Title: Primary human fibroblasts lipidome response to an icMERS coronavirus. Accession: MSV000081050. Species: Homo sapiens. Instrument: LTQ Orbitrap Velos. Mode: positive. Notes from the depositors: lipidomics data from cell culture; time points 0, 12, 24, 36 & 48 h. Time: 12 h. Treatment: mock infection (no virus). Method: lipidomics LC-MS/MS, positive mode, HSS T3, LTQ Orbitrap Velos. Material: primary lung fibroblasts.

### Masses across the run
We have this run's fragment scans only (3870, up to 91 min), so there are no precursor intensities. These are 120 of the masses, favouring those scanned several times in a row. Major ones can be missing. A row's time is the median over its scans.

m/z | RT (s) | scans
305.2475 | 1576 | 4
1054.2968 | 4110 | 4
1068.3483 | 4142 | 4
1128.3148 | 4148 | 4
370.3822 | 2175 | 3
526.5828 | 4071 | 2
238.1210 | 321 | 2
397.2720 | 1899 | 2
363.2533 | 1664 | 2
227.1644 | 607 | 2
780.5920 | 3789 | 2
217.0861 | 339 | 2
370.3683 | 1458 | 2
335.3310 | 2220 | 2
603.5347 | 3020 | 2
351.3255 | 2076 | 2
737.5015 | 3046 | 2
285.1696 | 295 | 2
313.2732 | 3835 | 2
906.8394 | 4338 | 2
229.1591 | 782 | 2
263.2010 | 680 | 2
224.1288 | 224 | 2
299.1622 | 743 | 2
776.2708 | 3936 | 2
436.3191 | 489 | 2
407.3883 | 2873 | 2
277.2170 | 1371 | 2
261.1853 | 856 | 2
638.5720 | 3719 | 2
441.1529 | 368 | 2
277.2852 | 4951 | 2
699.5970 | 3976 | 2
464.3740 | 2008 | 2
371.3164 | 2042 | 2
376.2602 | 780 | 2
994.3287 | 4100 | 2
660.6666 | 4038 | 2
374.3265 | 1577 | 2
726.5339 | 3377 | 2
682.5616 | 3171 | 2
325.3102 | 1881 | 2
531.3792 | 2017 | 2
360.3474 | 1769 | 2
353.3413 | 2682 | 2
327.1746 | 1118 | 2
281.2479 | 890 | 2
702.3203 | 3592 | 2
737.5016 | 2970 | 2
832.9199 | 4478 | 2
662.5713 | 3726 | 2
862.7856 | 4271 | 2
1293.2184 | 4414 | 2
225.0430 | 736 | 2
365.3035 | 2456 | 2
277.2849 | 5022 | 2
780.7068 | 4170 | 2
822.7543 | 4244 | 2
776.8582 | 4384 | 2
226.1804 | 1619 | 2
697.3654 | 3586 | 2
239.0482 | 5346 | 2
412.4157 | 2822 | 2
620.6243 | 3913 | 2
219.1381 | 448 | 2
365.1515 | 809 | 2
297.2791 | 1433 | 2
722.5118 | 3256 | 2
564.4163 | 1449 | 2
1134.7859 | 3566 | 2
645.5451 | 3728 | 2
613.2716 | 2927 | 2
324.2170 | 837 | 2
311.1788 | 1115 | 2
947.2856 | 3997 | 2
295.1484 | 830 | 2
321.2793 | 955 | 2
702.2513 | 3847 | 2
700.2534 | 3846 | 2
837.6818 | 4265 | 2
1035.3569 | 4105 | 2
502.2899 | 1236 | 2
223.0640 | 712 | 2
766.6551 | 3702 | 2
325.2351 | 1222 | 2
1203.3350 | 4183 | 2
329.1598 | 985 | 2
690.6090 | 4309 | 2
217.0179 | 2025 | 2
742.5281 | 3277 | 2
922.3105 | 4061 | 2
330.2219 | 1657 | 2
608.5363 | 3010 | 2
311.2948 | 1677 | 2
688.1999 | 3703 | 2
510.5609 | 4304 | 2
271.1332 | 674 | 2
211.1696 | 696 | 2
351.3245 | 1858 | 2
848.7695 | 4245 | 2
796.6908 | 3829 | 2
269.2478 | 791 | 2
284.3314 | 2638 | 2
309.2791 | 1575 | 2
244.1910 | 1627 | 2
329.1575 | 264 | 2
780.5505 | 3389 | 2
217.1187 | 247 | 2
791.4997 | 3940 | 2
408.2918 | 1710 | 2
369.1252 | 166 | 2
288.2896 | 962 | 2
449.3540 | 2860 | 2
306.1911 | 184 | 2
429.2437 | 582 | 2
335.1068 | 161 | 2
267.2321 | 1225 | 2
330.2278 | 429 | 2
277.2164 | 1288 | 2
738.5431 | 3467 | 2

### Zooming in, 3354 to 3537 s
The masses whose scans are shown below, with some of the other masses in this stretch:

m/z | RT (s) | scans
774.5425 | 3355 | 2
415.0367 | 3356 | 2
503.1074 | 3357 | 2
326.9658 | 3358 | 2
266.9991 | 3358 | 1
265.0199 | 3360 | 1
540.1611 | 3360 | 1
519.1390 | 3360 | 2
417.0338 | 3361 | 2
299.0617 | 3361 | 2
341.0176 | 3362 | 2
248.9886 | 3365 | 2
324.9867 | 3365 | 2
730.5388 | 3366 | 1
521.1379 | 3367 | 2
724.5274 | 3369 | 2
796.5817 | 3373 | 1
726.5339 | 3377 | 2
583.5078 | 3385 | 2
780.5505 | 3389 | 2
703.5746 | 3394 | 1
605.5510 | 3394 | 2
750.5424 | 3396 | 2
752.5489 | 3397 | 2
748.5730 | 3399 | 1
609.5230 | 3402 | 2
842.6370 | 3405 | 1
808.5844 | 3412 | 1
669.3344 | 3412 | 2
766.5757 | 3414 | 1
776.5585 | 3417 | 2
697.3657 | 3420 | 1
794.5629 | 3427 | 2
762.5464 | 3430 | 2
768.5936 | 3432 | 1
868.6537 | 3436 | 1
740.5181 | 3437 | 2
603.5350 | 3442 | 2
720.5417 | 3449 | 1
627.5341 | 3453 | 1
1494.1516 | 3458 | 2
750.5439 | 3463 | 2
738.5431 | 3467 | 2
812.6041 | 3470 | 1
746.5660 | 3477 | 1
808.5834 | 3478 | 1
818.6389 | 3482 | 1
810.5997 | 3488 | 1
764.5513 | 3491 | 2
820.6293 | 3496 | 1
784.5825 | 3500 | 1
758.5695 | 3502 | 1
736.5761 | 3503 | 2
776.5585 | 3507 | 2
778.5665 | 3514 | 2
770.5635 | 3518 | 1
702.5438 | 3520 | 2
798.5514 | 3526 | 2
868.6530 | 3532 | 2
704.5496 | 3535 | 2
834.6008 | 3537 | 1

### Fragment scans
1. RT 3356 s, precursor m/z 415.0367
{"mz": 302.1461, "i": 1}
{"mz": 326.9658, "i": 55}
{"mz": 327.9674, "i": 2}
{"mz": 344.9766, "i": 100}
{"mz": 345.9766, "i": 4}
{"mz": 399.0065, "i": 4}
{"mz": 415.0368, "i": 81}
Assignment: Reads as inorganic or metal-containing ion. (p = 0.80)

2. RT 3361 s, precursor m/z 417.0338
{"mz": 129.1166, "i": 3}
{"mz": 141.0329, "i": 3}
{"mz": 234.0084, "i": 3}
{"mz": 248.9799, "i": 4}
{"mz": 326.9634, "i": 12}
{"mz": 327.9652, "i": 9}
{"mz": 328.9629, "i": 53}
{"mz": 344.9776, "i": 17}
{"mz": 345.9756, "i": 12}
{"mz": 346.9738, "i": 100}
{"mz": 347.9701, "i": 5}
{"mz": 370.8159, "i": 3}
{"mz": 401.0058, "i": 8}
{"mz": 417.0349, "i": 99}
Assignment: Reads as inorganic or metal-containing ion. (p = 0.80)

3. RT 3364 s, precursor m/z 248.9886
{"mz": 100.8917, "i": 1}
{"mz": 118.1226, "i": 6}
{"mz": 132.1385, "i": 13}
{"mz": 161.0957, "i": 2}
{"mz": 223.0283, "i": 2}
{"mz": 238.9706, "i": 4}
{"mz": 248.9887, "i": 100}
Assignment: No confident formula. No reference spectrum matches.

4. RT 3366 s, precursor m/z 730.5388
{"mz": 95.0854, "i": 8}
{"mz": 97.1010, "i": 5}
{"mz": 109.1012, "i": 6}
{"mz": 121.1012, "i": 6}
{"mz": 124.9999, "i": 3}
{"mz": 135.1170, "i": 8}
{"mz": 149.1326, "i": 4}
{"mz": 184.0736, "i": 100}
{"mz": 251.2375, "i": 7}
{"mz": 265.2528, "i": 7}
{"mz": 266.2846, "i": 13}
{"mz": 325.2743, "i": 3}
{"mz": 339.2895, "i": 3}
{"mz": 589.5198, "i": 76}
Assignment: The ion is C40H77NO8P+. (p = 0.99). Class: Glycerophospholipids.
Peaks:
  589.5198: C38H69O4+ (loss of C2H8NO4P)
  266.2846: C18H36N+
  265.2528: C18H33O+
  251.2375: C17H31O+
  184.0736: C5H15NO4P+
  135.1170: C10H15+
  121.1012: C9H13+
  109.1012: C8H13+
  97.1010: C7H13+
  95.0854: C7H11+

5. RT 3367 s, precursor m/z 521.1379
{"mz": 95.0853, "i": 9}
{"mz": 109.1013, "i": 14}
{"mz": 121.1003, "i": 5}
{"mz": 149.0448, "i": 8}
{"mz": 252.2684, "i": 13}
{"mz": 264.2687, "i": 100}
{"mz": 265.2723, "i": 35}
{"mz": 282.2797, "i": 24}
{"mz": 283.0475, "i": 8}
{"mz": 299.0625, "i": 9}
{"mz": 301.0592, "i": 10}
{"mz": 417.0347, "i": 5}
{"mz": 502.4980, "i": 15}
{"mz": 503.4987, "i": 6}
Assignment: By mass alone: 121.1003 C9H13+, 109.1013 C8H13+, 95.0853 C7H11+. No confident formula. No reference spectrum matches.

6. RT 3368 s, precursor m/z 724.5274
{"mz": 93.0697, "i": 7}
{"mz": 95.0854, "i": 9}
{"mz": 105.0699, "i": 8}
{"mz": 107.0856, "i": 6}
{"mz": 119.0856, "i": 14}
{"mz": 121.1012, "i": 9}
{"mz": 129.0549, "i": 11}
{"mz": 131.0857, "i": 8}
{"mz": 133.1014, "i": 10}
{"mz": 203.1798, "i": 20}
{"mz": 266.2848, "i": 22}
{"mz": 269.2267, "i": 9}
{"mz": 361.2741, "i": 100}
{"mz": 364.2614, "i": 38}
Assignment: The ion is C41H75NO7P+. (p = 1.00).
Peaks:
  364.2614: C18H39NO4P+
  361.2741: C23H37O3+
  269.2267: C20H29+
  266.2848: C18H36N+
  203.1798: C15H23+
  133.1014: C10H13+
  131.0857: C10H11+
  129.0549: C6H9O3+
  121.1012: C9H13+
  119.0856: C9H11+
  107.0856: C8H11+
  105.0699: C8H9+
  95.0854: C7H11+
  93.0697: C7H9+

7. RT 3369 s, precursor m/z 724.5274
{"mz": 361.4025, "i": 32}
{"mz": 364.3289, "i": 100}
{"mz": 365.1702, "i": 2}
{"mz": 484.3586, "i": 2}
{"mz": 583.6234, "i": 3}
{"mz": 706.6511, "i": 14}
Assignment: The ion is C41H75NO7P+. A better scan would help confirm this.

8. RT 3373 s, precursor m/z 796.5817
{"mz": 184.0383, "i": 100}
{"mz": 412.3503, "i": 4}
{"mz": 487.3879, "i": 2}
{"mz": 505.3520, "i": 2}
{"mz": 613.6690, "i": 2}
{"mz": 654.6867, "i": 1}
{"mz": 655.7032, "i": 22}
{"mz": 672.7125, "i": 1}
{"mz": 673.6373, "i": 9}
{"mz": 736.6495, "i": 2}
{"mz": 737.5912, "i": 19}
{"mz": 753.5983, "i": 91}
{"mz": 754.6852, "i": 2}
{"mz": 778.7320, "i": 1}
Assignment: Tentative composition C45H83NO8P+. A better scan would help confirm this.

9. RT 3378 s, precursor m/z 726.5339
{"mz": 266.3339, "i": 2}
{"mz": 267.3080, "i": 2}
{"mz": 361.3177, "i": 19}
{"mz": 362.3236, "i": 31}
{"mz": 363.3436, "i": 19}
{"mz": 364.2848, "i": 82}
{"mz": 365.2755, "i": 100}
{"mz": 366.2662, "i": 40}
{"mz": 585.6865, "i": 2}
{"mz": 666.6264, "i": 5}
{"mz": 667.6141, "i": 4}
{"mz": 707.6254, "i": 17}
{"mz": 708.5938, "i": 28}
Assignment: Tentative composition C41H75NO7P+. The selected precursor is its M+2 isotope peak.

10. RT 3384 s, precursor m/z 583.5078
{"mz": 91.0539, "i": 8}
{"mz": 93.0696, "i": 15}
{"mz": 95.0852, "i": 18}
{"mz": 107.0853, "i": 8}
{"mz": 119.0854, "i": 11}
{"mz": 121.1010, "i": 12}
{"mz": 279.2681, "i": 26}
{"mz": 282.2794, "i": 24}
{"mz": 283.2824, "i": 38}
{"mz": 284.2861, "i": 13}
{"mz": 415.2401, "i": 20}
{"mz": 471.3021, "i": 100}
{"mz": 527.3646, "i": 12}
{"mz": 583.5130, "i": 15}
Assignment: By mass alone: 121.1010 C9H13+, 119.0854 C9H11+, 107.0853 C8H11+, 95.0852 C7H11+, 93.0696 C7H9+, 91.0539 C7H7+. No confident formula. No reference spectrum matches.

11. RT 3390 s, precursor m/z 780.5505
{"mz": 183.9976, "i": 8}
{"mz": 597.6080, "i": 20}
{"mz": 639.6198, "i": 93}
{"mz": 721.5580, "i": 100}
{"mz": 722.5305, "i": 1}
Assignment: Tentative composition C42H80NNaO8P+.

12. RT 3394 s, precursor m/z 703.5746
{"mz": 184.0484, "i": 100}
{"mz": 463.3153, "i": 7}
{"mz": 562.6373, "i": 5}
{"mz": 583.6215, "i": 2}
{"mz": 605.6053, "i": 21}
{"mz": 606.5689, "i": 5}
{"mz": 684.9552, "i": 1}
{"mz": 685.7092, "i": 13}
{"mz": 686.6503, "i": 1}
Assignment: Tentative composition C39H80N2O6P+.

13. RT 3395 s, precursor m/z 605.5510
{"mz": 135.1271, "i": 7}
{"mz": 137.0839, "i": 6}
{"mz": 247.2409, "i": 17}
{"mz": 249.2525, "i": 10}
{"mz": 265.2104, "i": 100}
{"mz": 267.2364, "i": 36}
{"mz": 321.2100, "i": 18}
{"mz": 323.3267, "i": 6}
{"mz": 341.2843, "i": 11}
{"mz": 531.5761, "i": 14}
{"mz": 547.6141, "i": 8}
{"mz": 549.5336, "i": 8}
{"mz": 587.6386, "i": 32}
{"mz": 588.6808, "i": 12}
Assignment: The ion is C39H73O4+. A better scan would help confirm this.

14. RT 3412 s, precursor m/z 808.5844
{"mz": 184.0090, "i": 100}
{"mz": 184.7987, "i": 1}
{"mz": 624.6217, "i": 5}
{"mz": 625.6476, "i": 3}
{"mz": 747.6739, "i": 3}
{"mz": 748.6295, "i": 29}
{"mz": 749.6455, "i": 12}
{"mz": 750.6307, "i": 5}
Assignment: Tentative composition C46H83NO8P+.

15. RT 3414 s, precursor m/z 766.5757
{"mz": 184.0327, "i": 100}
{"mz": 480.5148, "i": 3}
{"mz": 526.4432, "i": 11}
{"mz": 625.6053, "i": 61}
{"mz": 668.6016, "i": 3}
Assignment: Tentative composition C44H81NO7P+. Another ion of the same compound would help confirm this.

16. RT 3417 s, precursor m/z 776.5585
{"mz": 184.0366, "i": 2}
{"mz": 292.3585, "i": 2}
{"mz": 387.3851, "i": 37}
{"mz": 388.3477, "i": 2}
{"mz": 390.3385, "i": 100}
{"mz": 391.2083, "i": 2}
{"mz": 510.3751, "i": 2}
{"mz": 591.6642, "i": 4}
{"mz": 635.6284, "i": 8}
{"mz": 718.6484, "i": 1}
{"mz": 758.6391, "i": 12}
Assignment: The ion is C45H79NO7P+. (p = 0.98). Class: Glycerophospholipids. A better scan would help confirm this.
Peaks:
  390.3385: C25H44NO2+
  387.3851: C24H51O3+

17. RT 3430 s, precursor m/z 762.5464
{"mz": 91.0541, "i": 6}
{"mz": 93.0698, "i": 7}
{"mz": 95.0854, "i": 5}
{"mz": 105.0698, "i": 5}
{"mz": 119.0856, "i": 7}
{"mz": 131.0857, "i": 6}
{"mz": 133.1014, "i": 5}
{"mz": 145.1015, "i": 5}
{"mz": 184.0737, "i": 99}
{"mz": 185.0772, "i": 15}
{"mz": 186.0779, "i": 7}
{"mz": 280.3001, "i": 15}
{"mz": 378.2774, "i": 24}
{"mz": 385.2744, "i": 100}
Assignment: ether phosphatidylcholine; PC O-36:7; C44H76NO7P; [M+H]+.
Peaks:
  385.2744: C25H37O3+
  280.3001: C19H38N+
  184.0737: C5H15NO4P+
  145.1015: C11H13+
  133.1014: C10H13+
  131.0857: C10H11+
  119.0856: C9H11+
  105.0698: C8H9+
  95.0854: C7H11+
  93.0698: C7H9+
  91.0541: C7H7+

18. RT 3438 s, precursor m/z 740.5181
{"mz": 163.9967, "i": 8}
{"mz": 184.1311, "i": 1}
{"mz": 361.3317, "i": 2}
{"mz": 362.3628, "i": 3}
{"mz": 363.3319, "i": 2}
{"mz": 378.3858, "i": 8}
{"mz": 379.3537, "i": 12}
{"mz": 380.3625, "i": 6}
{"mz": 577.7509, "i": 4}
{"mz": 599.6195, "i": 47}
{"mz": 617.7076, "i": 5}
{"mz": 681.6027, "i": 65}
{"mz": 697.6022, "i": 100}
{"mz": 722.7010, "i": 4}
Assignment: The ion is C39H76NNaO8P+. A better scan would help confirm this. Much of the strong signal is not assigned to this ion.

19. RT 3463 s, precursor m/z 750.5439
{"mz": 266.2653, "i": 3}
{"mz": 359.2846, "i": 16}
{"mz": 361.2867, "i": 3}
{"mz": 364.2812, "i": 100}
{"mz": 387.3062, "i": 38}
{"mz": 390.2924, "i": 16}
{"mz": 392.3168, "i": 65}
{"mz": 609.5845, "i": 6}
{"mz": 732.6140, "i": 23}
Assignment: Tentative composition C43H77NO7P+. A better scan would help confirm this. (p = 0.75).
Peaks:
  392.3168: C24H42NO3+
  387.3062: C29H39+

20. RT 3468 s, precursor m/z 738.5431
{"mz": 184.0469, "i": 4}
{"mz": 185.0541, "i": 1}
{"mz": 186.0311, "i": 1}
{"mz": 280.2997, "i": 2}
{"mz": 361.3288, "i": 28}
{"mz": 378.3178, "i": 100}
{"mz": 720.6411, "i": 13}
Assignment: The ion is C42H77NO7P+. A better scan would help confirm this.

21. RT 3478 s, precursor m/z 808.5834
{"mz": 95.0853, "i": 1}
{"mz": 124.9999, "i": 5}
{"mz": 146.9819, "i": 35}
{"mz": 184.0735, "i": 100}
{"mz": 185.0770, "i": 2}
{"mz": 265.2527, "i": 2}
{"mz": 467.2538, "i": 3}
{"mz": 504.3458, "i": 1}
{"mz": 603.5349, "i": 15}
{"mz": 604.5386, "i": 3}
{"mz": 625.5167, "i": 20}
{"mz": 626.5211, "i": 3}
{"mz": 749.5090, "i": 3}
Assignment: Tentative composition C44H84NNaO8P+. A better scan would help confirm this. (p = 0.64).
Peaks:
  146.9819: C2H5NaO4P+

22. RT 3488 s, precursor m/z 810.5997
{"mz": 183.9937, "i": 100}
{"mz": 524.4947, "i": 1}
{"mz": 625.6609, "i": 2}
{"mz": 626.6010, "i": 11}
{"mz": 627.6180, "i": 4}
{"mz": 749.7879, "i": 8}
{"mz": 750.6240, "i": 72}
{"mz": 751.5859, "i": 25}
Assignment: Probably PC 38:4, C46H84NO8P, as [M+H]+. (p = 0.78).
Peaks:
  751.5859: C44H82NO6P+•

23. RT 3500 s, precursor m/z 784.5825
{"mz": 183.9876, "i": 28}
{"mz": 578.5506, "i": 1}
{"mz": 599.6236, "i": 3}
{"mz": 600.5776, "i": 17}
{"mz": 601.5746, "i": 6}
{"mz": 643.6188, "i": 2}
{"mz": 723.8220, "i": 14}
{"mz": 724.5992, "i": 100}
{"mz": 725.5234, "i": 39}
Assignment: Tentative composition C44H83NO8P+. A better scan would help confirm this. (p = 0.66).
Peaks:
  601.5746: C37H77O5+ (loss of C7H6NO3P)

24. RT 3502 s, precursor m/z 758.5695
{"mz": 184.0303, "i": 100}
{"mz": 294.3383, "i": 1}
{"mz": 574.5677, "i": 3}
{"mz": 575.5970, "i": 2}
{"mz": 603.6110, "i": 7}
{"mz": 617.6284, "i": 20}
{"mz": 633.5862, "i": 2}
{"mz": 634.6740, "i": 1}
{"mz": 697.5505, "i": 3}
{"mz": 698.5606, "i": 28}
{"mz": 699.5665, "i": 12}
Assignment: A weak lead: PC 34:2, C42H80NO8P, [M+H]+. (p = 0.69)

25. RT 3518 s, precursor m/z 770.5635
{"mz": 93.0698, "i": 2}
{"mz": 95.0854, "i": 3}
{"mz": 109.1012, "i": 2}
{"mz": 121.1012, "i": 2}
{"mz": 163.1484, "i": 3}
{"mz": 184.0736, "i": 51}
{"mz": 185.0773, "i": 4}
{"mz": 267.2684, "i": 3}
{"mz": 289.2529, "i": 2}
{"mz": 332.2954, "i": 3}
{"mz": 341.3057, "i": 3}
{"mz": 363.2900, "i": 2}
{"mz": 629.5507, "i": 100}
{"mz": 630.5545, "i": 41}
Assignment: The ion is C43H81NO8P+. (p = 1.00). Class: Glycerophospholipids.
Peaks:
  629.5507: C41H73O4+ (loss of C2H8NO4P)
  184.0736: C5H15NO4P+

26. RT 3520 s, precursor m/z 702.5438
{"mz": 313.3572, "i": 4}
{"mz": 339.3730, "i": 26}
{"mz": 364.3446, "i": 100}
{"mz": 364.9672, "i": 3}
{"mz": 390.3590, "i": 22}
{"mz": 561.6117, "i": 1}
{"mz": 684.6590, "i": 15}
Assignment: The ion is C39H77NO7P+. A better scan would help confirm this. Much of the strong signal is not assigned to this ion.

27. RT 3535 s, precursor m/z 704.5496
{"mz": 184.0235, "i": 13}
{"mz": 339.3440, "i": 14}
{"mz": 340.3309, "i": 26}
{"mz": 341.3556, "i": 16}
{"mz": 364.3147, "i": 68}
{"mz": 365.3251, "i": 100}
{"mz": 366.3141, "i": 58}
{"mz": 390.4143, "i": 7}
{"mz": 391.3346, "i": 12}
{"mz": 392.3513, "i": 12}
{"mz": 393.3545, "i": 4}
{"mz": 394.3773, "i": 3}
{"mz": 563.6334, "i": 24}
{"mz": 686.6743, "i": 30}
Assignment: Tentative composition C39H77NO7P+. The selected precursor is its M+2 isotope peak.

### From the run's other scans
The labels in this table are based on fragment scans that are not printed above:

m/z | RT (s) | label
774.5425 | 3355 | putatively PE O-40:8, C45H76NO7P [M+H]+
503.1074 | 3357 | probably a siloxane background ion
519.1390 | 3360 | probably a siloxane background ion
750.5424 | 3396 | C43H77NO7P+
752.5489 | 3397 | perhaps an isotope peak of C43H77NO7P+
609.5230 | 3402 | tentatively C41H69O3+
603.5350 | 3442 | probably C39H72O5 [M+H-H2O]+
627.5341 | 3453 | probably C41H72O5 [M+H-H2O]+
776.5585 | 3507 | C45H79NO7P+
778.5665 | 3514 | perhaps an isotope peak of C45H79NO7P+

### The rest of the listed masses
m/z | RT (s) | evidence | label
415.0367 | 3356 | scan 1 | probably an inorganic or metal-containing ion
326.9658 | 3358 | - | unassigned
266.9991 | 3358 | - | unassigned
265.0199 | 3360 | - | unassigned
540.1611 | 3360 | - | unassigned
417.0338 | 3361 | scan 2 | probably an inorganic or metal-containing ion
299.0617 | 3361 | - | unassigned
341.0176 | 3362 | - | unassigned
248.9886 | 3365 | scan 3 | unassigned
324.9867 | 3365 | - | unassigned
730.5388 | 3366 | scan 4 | C40H77NO8P+
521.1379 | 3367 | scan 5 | unassigned
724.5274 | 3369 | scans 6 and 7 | C41H75NO7P+
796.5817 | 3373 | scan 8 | tentatively C45H83NO8P+
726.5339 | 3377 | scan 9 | perhaps an isotope peak of C41H75NO7P+
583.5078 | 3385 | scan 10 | unassigned
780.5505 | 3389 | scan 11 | tentatively C42H80NNaO8P+
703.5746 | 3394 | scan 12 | tentatively C39H80N2O6P+
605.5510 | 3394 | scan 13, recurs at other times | probably C39H73O4+ (perhaps background, or a peak's tail)
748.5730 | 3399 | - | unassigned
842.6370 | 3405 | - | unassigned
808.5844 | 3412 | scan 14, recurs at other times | tentatively C46H83NO8P+ (perhaps background, or a peak's tail)
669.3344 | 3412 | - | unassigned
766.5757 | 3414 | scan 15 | tentatively C44H81NO7P+
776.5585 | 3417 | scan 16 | probably C45H79NO7P+
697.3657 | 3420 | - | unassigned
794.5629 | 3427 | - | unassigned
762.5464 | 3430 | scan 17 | PC O-36:7, C44H76NO7P [M+H]+
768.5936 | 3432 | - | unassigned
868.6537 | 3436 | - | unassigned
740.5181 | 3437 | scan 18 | probably C39H76NNaO8P+ (the spectrum may be mixed)
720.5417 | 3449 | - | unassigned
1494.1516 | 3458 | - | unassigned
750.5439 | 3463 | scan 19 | tentatively C43H77NO7P+
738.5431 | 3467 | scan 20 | probably C42H77NO7P+
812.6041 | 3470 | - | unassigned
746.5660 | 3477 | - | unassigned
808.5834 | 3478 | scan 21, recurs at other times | tentatively C44H84NNaO8P+ (perhaps background, or a peak's tail)
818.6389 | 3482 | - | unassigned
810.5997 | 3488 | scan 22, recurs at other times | likely PC 38:4, C46H84NO8P [M+H]+ (perhaps background, or a peak's tail)
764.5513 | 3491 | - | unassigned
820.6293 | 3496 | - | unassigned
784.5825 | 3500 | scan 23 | tentatively C44H83NO8P+
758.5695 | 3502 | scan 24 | tentatively PC 34:2, C42H80NO8P [M+H]+
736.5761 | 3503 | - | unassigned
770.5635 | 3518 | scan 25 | C43H81NO8P+
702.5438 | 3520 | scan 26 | probably C39H77NO7P+ (the spectrum may be mixed)
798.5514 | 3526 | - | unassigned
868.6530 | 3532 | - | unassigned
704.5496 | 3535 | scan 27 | perhaps an isotope peak of C39H77NO7P+
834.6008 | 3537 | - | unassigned